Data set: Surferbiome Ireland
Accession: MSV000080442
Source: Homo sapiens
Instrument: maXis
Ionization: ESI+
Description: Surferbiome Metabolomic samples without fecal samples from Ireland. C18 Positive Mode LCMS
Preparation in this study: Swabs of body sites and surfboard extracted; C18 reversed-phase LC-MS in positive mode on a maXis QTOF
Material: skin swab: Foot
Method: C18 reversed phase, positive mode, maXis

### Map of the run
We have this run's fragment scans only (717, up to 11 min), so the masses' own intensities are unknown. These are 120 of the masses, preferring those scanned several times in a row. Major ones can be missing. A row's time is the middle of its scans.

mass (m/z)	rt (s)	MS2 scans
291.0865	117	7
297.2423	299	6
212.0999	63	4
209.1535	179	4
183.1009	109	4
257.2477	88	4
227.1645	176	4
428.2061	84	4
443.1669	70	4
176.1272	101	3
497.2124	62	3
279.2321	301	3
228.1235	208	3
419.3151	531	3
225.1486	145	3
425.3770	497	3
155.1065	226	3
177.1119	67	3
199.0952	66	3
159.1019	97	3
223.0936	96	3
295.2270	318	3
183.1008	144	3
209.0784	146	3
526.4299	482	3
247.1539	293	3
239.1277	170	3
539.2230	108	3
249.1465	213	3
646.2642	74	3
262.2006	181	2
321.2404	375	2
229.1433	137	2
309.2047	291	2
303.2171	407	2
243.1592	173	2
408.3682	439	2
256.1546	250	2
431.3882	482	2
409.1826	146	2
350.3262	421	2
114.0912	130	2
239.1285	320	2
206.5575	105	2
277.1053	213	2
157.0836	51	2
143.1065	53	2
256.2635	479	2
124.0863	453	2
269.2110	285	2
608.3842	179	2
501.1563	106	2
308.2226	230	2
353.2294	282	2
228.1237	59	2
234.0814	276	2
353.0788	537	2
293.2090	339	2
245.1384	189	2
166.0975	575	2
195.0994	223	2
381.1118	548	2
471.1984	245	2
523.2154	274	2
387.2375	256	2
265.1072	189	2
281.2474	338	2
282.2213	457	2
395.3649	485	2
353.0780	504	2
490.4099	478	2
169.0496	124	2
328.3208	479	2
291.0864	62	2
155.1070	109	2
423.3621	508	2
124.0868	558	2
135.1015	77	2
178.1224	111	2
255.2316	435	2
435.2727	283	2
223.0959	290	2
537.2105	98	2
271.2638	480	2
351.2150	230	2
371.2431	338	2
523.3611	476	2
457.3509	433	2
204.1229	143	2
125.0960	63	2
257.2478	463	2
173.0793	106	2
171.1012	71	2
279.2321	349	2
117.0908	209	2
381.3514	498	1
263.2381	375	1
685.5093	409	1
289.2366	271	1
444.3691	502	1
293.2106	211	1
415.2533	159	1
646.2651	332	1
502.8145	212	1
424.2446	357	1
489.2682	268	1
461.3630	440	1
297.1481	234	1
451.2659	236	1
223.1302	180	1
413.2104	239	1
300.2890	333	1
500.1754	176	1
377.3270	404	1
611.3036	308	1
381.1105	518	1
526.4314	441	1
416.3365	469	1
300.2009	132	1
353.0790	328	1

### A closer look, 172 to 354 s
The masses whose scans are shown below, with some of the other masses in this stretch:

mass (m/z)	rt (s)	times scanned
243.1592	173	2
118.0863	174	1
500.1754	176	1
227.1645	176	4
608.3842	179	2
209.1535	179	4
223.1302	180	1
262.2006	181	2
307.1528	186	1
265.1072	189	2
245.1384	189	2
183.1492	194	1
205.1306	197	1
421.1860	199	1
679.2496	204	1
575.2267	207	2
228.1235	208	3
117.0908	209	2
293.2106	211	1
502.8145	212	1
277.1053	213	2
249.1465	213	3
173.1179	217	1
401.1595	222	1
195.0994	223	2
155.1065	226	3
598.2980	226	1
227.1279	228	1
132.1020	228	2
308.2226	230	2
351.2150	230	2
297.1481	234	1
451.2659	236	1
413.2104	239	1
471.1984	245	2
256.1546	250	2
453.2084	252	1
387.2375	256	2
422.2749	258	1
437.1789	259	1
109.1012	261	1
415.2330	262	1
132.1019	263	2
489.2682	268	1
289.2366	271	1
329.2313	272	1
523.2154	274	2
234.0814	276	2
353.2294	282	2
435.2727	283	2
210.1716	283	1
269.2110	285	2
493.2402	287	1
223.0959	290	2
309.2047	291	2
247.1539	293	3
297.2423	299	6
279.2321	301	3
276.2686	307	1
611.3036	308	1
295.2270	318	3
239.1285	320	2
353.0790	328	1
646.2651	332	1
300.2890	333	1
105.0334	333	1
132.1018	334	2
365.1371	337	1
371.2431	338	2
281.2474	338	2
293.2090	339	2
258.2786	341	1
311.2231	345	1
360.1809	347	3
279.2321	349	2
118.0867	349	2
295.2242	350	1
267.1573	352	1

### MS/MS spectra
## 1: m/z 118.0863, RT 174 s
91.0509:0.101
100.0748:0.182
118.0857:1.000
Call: The ion is C5H12NO2+. (p = 0.99).
Peaks:
118.0857 C5H12NO2+ precursor
100.0748 C5H10NO+

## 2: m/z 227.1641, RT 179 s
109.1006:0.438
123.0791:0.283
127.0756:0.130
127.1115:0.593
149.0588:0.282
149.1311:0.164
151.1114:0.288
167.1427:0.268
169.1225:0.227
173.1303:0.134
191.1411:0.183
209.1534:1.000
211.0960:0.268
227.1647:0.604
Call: Likely formula C13H22O3 ([M+H]+, ion C13H23O3+). (p = 0.93).
Peaks:
227.1647 C13H23O3+ precursor
209.1534 C13H21O2+
169.1225 C10H17O2+
167.1427 C11H19O+
151.1114 C10H15O+
127.1115 C8H15O+
127.0756 C7H11O2+
109.1006 C8H13+

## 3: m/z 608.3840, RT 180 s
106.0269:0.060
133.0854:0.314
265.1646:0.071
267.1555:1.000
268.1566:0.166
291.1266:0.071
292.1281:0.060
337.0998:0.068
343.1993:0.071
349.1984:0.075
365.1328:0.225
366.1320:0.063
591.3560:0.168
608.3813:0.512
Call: Precursor loses NH3 to 591.3560.

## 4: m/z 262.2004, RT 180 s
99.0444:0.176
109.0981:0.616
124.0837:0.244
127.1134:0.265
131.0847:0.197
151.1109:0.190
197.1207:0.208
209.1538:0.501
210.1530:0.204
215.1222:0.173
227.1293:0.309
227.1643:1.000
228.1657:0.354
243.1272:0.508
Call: The ion is C13H28NO4+. This scan alone may not settle the call. Much of the strong signal is not assigned to this ion.

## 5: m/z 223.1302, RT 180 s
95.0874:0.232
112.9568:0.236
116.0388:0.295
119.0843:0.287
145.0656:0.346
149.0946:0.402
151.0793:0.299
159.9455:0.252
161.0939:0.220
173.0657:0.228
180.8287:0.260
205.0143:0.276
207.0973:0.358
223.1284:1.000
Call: No annotation.

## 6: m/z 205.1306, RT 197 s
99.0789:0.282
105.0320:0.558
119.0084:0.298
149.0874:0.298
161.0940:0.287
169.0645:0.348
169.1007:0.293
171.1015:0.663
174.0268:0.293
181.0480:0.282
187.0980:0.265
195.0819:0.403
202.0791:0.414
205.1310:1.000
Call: Unassigned.

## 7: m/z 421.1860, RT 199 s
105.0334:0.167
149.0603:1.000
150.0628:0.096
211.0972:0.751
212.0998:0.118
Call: The ion is C22H29O8+. (p = 1.00).
Peaks:
211.0972 C11H15O4+
149.0603 C9H9O2+
105.0334 C7H5O+

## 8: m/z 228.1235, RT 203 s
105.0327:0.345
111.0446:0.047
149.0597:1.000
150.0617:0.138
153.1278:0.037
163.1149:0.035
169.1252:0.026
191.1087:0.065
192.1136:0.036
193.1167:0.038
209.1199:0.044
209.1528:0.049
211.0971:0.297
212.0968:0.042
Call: Likely formula C11H14O4 ([M+NH4]+, ion C11H18NO4+). (p = 0.96).
Structure candidates for C11H14O4 [M+NH4]+, most likely first:
2-(2-Hydroxyethoxy)ethyl benzoate, O=C(OCCOCCO)c1ccccc1, p=53%
other, p=47%
Peaks:
211.0971 C11H15O4+
149.0597 C9H9O2+
111.0446 C6H7O2+
105.0327 C7H5O+

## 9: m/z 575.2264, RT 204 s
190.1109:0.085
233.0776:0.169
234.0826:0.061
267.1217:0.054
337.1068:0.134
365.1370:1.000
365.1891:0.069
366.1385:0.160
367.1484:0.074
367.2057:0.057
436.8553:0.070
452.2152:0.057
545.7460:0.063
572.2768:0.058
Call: Tentative composition C31H36NaO9+. (p = 0.53).
Peaks:
367.2057 C27H27O+
233.0776 C11H14NaO4+

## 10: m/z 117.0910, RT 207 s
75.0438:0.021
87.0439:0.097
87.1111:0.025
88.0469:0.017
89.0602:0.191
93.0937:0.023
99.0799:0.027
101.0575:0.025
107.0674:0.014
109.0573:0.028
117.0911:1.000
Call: Likely formula C6H12O2 ([M+H]+, ion C6H13O2+). (p = 0.94).
Structure candidates for C6H12O2 [M+H]+, most likely first:
hexanoate, CCCCCC(=O)O, p=37%
4-Methylvaleric acid, CC(C)CCC(=O)O, p=7%
2-Methylvaleric Acid, CCCC(C)C(=O)O, p=4%
2,2-dimethylbutyric acid, CCC(C)(C)C(=O)O, p=3%
2-ethylbutyric acid, CCC(CC)C(=O)O, p=3%
other, p=46%
Peaks:
117.0911 C6H13O2+ precursor
99.0799 C6H11O+
89.0602 C4H9O2+
87.0439 C4H7O2+
75.0438 C3H7O2+

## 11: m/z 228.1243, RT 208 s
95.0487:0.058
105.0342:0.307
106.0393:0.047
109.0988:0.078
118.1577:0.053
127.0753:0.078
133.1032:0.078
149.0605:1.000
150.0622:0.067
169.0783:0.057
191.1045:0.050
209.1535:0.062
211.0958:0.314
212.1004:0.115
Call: Likely formula C11H14O4 ([M+NH4]+, ion C11H18NO4+). (p = 0.94).
Structure candidates for C11H14O4 [M+NH4]+, most likely first:
2-(2-Hydroxyethoxy)ethyl benzoate, O=C(OCCOCCO)c1ccccc1, p=52%
other, p=48%
Peaks:
211.0958 C11H15O4+
149.0605 C9H9O2+
127.0753 C7H11O2+
105.0342 C7H5O+
95.0487 C6H7O+

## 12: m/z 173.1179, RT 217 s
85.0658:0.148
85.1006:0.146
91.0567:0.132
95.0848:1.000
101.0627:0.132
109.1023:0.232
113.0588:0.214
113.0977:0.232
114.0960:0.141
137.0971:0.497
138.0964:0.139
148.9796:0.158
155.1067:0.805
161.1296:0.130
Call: Likely formula C9H16O3 ([M+H]+, ion C9H17O3+). (p = 0.89).
Peaks:
155.1067 C9H15O2+
137.0971 C9H13O+
113.0588 C6H9O2+
95.0848 C7H11+
85.1006 C6H13+
85.0658 C5H9O+

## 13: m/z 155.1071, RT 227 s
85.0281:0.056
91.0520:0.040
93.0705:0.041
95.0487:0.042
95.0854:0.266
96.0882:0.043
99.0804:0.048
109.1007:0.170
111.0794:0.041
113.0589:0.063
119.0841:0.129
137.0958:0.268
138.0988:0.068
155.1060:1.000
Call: Likely formula C9H14O2 ([M+H]+, ion C9H15O2+). (p = 0.96). Class: Lactones.
Structure candidates for C9H14O2 [M+H]+, most likely first:
Octahydrocoumarin, trans-(-)-, O=C1CCC2CCCCC2O1, p=33%
5-pent-1-enyloxolan-2-one, CCCC=CC1CCC(=O)O1, p=18%
5-(3-methylbut-1-enyl)oxolan-2-one, CC(C)C=CC1CCC(=O)O1, p=5%
5-(2,2-dimethylcyclopropyl)oxolan-2-one, CC1(C)CC1C1CCC(=O)O1, p=3%
other, p=41%
Peaks:
155.1060 C9H15O2+ precursor
137.0958 C9H13O+
113.0589 C6H9O2+
111.0794 C7H11O+
109.1007 C8H13+
99.0804 C6H11O+
95.0854 C7H11+
95.0487 C6H7O+
93.0705 C7H9+
85.0281 C4H5O2+

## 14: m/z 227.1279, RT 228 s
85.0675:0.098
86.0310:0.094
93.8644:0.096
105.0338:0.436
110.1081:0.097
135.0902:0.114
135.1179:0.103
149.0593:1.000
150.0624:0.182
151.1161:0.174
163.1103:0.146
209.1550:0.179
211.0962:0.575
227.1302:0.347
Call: The ion is C12H19O4+. (p = 0.93).
Structure candidates for C12H18O4 [M+H]+, most likely first:
Senkyunolide N, CCCCC1OC(=O)C2=C1CCC(O)C2O, p=10%
C=CCC1C(=CC(=O)OCC)OCC1OC, p=5%
other, p=85%
Peaks:
227.1302 C12H19O4+ precursor
211.0962 C11H15O4+
149.0593 C9H9O2+
105.0338 C7H5O+

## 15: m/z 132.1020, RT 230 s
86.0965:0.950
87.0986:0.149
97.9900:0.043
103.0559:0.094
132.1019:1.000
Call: Likely formula C6H13NO2 ([M+H]+, ion C6H14NO2+). (p = 0.99).
Structure candidates for C6H13NO2 [M+H]+, most likely first:
Leucine, CC(C)CC(N)C(=O)O, p=29%
other, p=71%
Peaks:
132.1019 C6H14NO2+ precursor
86.0965 C5H12N+

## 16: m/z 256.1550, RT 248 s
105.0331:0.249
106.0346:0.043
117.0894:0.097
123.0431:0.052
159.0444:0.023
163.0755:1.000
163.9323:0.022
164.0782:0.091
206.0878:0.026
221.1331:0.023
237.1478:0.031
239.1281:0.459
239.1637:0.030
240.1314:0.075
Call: Likely formula C13H18O4 ([M+NH4]+, ion C13H22NO4+). (p = 0.95).
Structure candidates for C13H18O4 [M+NH4]+, most likely first:
1-(2-hydroxypropoxy)propan-2-yl benzoate, CC(O)COCC(C)OC(=O)c1ccccc1, p=28%
1-(1-hydroxypropan-2-yloxy)propan-2-yl benzoate, CC(CO)OCC(C)OC(=O)c1ccccc1, p=9%
2-(2-hydroxypropoxy)propyl benzoate, CC(O)COC(C)COC(=O)c1ccccc1, p=7%
2-(1-hydroxypropan-2-yloxy)propyl benzoate, CC(CO)OC(C)COC(=O)c1ccccc1, p=3%
other, p=53%
Peaks:
239.1281 C13H19O4+
163.0755 C10H11O2+
123.0431 C7H7O2+
105.0331 C7H5O+

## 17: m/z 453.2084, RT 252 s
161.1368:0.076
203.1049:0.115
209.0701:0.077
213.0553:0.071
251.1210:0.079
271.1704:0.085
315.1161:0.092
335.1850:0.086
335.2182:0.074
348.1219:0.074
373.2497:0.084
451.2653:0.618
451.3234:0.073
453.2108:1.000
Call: Tentative composition C21H34NaO9+. This ion alone may not settle the call.

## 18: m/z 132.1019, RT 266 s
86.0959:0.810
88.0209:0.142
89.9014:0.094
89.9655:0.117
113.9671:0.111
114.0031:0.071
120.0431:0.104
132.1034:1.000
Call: Likely formula C6H13NO2 ([M+H]+, ion C6H14NO2+). (p = 0.98).
Structure candidates for C6H13NO2 [M+H]+, most likely first:
Isoleucine, CCC(C)C(N)C(=O)O, p=13%
Leucine, CC(C)CC(N)C(=O)O, p=5%
other, p=82%
Peaks:
132.1034 C6H14NO2+ precursor
86.0959 C5H12N+

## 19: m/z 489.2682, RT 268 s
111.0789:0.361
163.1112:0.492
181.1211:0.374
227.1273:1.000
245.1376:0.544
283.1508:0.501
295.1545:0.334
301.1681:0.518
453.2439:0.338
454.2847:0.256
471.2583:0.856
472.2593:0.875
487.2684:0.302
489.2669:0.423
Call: Tentative composition C24H41O10+. This scan alone may not settle the call.

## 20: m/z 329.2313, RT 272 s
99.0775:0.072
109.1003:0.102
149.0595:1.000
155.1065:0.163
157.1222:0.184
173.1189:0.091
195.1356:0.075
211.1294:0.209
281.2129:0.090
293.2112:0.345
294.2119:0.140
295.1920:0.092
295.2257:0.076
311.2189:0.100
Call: The ion is C18H33O5+. (p = 0.98).
Peaks:
295.1920 C17H27O4+
293.2112 C18H29O3+
281.2129 C17H29O3+
157.1222 C9H17O2+
155.1065 C9H15O2+
149.0595 C9H9O2+
109.1003 C8H13+

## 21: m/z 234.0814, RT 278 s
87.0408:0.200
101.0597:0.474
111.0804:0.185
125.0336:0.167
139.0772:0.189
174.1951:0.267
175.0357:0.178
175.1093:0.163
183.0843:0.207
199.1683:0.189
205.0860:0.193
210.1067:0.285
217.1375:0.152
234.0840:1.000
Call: No annotation.

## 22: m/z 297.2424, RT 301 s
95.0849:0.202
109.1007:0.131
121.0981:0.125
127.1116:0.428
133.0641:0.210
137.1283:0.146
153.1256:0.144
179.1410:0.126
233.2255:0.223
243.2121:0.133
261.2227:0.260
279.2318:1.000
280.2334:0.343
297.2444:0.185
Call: The ion is C18H33O3+. (p = 1.00).
Peaks:
297.2444 C18H33O3+ precursor
279.2318 C18H31O2+
261.2227 C18H29O+
243.2121 C18H27+
233.2255 C17H29+
133.0641 C9H9O+
127.1116 C8H15O+
109.1007 C8H13+
95.0849 C7H11+

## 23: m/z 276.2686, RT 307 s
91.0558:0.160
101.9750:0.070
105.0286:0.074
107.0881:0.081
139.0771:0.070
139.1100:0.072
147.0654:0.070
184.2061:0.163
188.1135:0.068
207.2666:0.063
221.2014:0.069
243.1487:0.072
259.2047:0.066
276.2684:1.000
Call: Tentative composition C19H34N+.

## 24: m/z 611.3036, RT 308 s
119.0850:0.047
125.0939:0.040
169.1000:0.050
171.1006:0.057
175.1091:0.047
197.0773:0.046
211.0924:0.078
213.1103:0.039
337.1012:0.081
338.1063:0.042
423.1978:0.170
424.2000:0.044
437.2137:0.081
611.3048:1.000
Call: Tentative composition C29H48NaO12+.
Peaks:
611.3048 C29H48NaO12+ precursor
437.2137 C21H34NaO8+
423.1978 C20H32NaO8+
213.1103 C9H18NaO4+
197.0773 C8H14NaO4+
175.1091 C10H16NaO+
171.1006 C9H15O3+
125.0939 C6H14NaO+
119.0850 C9H11+

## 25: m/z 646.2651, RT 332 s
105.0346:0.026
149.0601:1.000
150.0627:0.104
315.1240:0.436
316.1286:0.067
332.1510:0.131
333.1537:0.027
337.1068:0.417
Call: Tentative composition C36H40NO10+. This ion alone may not settle the call. (p = 0.51).
Peaks:
337.1068 C20H17O5+
332.1510 C18H22NO5+
315.1240 C18H19O5+
149.0601 C9H9O2+

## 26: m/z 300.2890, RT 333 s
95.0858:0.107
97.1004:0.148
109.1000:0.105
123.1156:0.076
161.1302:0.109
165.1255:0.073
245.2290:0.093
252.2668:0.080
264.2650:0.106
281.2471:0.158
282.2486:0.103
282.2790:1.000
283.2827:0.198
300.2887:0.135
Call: The ion is C18H38NO2+. (p = 0.97).
Peaks:
300.2887 C18H38NO2+ precursor
282.2790 C18H36NO+
97.1004 C7H13+
95.0858 C7H11+

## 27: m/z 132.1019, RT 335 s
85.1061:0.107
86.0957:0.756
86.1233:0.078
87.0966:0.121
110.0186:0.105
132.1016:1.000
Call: Likely formula C6H13NO2 ([M+H]+, ion C6H14NO2+). (p = 0.96).
Structure candidates for C6H13NO2 [M+H]+, most likely first:
Leucine, CC(C)CC(N)C(=O)O, p=26%
Isoleucine, CCC(C)C(N)C(=O)O, p=3%
other, p=71%
Peaks:
132.1016 C6H14NO2+ precursor
86.0957 C5H12N+

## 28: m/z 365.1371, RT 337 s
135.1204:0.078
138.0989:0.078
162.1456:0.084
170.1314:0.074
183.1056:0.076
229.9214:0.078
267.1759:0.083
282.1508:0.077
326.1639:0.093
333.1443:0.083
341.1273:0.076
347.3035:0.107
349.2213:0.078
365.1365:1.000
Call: Tentative composition C20H22NaO5+. This ion alone may not settle the call.

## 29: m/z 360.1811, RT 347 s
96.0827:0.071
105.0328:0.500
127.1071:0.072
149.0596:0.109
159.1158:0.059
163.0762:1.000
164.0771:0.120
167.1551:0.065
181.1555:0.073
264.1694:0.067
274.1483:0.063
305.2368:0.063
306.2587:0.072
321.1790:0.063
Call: The ion is C20H26NO5+. (p = 0.97).
Peaks:
163.0762 C10H11O2+
159.1158 C12H15+
149.0596 C9H9O2+
105.0328 C7H5O+

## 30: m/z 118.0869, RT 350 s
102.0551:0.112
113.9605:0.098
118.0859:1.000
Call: The ion is C5H12NO2+. (p = 1.00).
Peaks:
118.0859 C5H12NO2+ precursor
102.0551 C4H8NO2+

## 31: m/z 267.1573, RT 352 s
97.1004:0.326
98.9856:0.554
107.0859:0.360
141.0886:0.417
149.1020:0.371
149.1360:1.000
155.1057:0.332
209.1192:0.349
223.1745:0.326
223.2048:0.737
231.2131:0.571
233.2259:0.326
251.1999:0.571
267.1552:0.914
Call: Small ions: 97.1004 C7H13+.

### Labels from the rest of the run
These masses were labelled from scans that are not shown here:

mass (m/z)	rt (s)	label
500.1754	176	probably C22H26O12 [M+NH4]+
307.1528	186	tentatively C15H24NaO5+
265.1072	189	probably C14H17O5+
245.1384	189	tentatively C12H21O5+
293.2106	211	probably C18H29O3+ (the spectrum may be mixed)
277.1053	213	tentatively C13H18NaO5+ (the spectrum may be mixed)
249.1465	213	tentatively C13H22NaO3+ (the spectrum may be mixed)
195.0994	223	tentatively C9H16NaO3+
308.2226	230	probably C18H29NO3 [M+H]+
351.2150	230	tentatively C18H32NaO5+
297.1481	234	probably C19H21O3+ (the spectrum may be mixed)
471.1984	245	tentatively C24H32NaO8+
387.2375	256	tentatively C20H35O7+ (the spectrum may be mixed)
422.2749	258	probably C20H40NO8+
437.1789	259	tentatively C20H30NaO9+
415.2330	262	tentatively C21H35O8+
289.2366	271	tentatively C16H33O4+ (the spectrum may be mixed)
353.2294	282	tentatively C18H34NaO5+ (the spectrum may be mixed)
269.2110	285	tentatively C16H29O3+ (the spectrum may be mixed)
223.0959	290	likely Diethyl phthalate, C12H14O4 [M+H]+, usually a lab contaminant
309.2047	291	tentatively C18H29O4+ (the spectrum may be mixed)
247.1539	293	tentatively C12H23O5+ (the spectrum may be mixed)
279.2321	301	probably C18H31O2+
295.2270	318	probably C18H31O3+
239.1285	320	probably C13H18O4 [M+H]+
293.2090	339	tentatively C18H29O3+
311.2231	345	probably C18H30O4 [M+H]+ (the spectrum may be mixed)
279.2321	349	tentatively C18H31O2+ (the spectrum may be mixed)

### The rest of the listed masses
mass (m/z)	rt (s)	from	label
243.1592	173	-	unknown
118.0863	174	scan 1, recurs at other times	C5H12NO2+ (perhaps background, or a peak's tail)
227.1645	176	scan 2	probably C13H22O3 [M+H]+
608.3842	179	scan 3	unknown
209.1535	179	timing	probably [M+H-H2O]+ of the molecule that gives 227.1645 (C13H22O3)
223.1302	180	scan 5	unknown
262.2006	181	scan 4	probably C13H28NO4+ (the spectrum may be mixed)
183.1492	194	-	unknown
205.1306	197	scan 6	unknown
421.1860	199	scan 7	C22H29O8+
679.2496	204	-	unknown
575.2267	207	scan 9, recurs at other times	tentatively C31H36NaO9+ (perhaps background, or a peak's tail)
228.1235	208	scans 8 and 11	probably C11H14O4 [M+NH4]+
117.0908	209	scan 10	probably C6H12O2 [M+H]+
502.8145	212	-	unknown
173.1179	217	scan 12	probably C9H16O3 [M+H]+
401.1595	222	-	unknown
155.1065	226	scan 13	probably C9H14O2 [M+H]+
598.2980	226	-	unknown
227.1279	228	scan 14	C12H19O4+
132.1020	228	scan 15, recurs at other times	probably C6H13NO2 [M+H]+ (perhaps background, or a peak's tail)
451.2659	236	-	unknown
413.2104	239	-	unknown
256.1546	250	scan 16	probably C13H18O4 [M+NH4]+
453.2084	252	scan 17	tentatively C21H34NaO9+
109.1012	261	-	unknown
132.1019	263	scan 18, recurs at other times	probably C6H13NO2 [M+H]+ (perhaps background, or a peak's tail)
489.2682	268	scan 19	tentatively C24H41O10+
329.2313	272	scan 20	C18H33O5+
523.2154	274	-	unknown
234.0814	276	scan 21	unknown
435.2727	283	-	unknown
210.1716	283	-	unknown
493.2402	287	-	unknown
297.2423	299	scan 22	C18H33O3+
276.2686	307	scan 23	tentatively C19H34N+
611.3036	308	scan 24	tentatively C29H48NaO12+
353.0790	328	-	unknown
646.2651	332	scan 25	tentatively C36H40NO10+
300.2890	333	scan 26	C18H38NO2+
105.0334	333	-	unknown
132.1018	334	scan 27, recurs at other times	probably C6H13NO2 [M+H]+ (perhaps background, or a peak's tail)
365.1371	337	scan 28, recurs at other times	tentatively C20H22NaO5+ (perhaps background, or a peak's tail)
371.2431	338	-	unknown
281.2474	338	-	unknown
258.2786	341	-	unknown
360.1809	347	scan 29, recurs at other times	C20H26NO5+ (perhaps background, or a peak's tail)
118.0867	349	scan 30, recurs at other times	C5H12NO2+ (perhaps background, or a peak's tail)
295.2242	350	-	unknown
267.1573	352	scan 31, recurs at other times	unknown (perhaps background, or a peak's tail)

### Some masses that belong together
- At 176 s, 2 masses probably come from one molecule, C13H22O3: 227.1645 [M+H]+ and 209.1535 [M+H-H2O]+.